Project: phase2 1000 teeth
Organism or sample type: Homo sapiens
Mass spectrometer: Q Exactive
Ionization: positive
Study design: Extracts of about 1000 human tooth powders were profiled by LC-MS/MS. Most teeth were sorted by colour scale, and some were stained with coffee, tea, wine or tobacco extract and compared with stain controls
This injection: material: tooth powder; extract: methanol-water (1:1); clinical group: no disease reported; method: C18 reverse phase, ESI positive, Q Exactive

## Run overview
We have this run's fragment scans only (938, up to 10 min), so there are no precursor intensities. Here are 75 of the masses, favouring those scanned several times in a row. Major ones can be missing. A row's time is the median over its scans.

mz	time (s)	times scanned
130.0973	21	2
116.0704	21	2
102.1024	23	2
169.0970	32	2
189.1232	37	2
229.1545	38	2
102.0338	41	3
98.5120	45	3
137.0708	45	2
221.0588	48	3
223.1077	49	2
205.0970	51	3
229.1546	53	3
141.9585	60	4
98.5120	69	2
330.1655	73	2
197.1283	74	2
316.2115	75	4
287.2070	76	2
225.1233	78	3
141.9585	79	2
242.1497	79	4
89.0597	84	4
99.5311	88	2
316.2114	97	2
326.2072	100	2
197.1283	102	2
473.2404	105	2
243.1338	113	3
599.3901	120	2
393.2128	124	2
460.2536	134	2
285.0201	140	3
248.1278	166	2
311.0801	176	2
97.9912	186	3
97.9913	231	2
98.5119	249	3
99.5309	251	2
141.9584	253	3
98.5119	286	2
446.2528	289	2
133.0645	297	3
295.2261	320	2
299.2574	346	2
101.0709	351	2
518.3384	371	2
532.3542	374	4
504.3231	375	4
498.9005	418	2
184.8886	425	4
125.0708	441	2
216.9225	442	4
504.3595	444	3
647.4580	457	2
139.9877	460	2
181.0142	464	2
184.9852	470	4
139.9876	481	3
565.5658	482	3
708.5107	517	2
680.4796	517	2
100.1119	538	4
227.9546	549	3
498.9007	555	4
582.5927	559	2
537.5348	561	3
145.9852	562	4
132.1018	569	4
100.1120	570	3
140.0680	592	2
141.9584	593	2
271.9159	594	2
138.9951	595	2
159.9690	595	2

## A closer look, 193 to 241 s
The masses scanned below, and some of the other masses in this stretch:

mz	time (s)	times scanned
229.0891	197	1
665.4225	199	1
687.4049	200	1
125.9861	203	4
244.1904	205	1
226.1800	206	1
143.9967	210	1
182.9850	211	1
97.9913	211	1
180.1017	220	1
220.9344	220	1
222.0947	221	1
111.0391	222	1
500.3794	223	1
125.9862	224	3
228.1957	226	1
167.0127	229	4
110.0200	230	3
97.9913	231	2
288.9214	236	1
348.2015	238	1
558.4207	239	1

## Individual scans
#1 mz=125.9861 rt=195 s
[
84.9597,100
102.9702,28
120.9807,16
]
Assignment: Reads as calcium adduct ion (CaC3H4NO2+). (p = 0.65)

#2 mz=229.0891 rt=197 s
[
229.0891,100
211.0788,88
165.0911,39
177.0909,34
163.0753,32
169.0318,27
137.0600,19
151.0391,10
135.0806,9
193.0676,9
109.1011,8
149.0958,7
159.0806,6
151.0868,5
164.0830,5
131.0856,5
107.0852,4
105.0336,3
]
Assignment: Tentative composition C11H17O3S+. (p = 0.80).
Peak formulas, by exact mass:
107.0852 C8H11+
109.1011 C8H13+
131.0856 C10H11+
135.0806 C9H11O+
137.0600 C8H9O2+
149.0958 C10H13O+
151.0391 C8H7O3+
159.0806 C11H11O+
163.0753 C10H11O2+
165.0911 C10H13O2+
169.0318 C8H9O2S+
177.0909 C11H13O2+
193.0676 C11H13OS+
211.0788 C11H15O2S+
229.0891 C11H17O3S+ (precursor)

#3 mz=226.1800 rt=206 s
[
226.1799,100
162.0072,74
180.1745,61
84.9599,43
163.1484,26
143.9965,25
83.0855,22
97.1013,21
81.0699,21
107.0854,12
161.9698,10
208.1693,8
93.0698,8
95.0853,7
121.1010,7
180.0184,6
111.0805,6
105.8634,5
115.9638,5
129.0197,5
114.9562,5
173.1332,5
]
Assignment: Tentative composition C13H24NO2+. (p = 0.80).
Peak formulas, by exact mass:
81.0699 C6H9+
83.0855 C6H11+
93.0698 C7H9+
95.0853 C7H11+
97.1013 C7H13+
107.0854 C8H11+
111.0805 C7H11O+
121.1010 C9H13+
163.1484 C12H19+
173.1332 C13H17+
180.1745 C12H22N+
208.1693 C13H22NO+
226.1799 C13H24NO2+ (precursor)

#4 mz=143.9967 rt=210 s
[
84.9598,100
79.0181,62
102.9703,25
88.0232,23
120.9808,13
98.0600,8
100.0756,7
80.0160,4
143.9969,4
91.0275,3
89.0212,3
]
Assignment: Reads as calcium adduct ion (CaC3H6NO3+). (p = 0.58)

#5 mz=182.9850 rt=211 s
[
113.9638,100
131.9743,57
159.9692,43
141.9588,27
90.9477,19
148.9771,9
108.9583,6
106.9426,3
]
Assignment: Likely inorganic or metal-containing ion. (p = 0.80)

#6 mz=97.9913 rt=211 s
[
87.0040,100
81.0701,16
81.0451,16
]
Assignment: Reads as magnesium adduct ion (MgC2H4NS+). A better scan would help confirm this. (p = 0.89)

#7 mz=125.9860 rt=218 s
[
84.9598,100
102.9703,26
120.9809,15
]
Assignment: Reads as calcium adduct ion (CaC3H4NO2+). (p = 0.65)

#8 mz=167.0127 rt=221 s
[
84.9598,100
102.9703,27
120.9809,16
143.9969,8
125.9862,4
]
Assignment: Likely inorganic or metal-containing ion. (p = 0.80)

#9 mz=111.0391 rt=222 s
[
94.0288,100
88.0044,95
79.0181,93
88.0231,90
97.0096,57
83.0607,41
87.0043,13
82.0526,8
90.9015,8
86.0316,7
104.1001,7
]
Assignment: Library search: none. No confident formula.

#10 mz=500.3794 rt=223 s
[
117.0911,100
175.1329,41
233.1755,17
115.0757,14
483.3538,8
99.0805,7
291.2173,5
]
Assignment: [M+NH4]+ of C24H50O9, probably PPG (8), CC(O)COC(C)COC(C)COC(C)COC(C)COC(C)COC(C)COC(C)CO. (p = 0.77).
Peak formulas, by exact mass:
99.0805 C6H11O+
115.0757 C6H11O2+
117.0911 C6H13O2+
175.1329 C9H19O3+
233.1755 C12H25O4+
483.3538 C24H51O9+
Possible structures for C24H50O9 [M+NH4]+ (probability):
PPG (8), CC(O)COC(C)COC(C)COC(C)COC(C)COC(C)COC(C)COC(C)CO, p=0.77
OCCCOCCCOCCCOCCCOCCCOCCCOCCCOCCCO, p=0.05
CC(O)COC(C)COC(C)COC(C)COCC(C)OCC(C)OCC(C)OCC(C)O, p=0.04
other, p=0.14

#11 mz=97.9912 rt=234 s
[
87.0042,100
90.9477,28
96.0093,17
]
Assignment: Reads as magnesium adduct ion (MgC2H4NS+). A better scan would help confirm this. (p = 0.89)

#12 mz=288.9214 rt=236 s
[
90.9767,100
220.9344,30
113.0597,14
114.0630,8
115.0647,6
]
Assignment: Likely inorganic or metal-containing ion. (p = 0.65)

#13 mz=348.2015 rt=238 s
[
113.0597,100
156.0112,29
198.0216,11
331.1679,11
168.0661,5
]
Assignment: Tentatively Tetraethylene glycol dimethacrylate, C=C(C)C(=O)OCCOCCOCCOCCOC(=O)C(=C)C (C16H26O7, [M+NH4]+). (p = 0.51).
Peak formulas, by exact mass:
113.0597 C6H9O2+
168.0661 C8H10NO3+
Possible structures for C16H26O7 [M+NH4]+ (probability):
Tetraethylene glycol dimethacrylate, C=C(C)C(=O)OCCOCCOCCOCCOC(=O)C(=C)C, p=0.51
CC=CC(=O)OCCOCCOCCOCCOC(=O)C=CC, p=0.05
other, p=0.44

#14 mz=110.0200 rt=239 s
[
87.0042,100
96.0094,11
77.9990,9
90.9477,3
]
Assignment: Likely inorganic or metal-containing ion. (p = 0.92)

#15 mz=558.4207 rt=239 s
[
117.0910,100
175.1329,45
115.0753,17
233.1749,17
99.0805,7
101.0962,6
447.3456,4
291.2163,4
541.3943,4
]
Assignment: Tentatively PPG (9), CC(O)COC(C)COC(C)COC(C)COC(C)COC(C)COC(C)COC(C)COC(C)CO (C27H56O10, [M+NH4]+). (p = 0.67). Likely class: Organooxygen compounds.
Peak formulas, by exact mass:
99.0805 C6H11O+
101.0962 C6H13O+
115.0753 C6H11O2+
117.0910 C6H13O2+
175.1329 C9H19O3+
233.1749 C12H25O4+
291.2163 C15H31O5+
Possible structures for C27H56O10 [M+NH4]+ (probability):
PPG (9), CC(O)COC(C)COC(C)COC(C)COC(C)COC(C)COC(C)COC(C)COC(C)CO, p=0.67
other, p=0.33

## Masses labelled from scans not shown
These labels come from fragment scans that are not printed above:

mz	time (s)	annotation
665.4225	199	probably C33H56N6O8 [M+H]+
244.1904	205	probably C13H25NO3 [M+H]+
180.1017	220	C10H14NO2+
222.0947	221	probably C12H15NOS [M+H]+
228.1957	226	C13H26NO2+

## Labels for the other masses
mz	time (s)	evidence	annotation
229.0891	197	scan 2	tentatively C11H17O3S+
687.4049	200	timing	probably [M+Na]+ of the molecule that gives 665.4225 (C33H56N6O8)
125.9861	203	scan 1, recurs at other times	probably a calcium adduct ion (perhaps background, or a peak's tail)
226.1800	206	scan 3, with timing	probably [M+H-H2O]+ of the molecule that gives 244.1904 (C13H25NO3)
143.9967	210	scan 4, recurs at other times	probably a calcium adduct ion (perhaps background, or a peak's tail)
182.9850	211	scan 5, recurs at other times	probably an inorganic or metal-containing ion (perhaps background, or a peak's tail)
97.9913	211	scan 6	probably a magnesium adduct ion
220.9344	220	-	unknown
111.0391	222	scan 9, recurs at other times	unknown (perhaps background, or a peak's tail)
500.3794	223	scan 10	likely PPG (8), C24H50O9 [M+NH4]+, usually a lab contaminant
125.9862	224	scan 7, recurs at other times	probably a calcium adduct ion (perhaps background, or a peak's tail)
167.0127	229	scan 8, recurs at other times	probably an inorganic or metal-containing ion (perhaps background, or a peak's tail)
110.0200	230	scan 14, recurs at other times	probably an inorganic or metal-containing ion (perhaps background, or a peak's tail)
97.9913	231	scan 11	probably a magnesium adduct ion
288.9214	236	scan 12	probably an inorganic or metal-containing ion
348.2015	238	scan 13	tentatively Tetraethylene glycol dimethacrylate, C16H26O7 [M+NH4]+, usually a lab contaminant
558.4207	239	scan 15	tentatively PPG (9), C27H56O10 [M+NH4]+, usually a lab contaminant

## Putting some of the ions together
- At 199 s, 2 masses probably come from one molecule, C33H56N6O8: 665.4225 [M+H]+ and 687.4049 [M+Na]+.
- At 205 s, 2 masses probably come from one molecule, C13H25NO3: 244.1904 [M+H]+ and 226.1800 [M+H-H2O]+.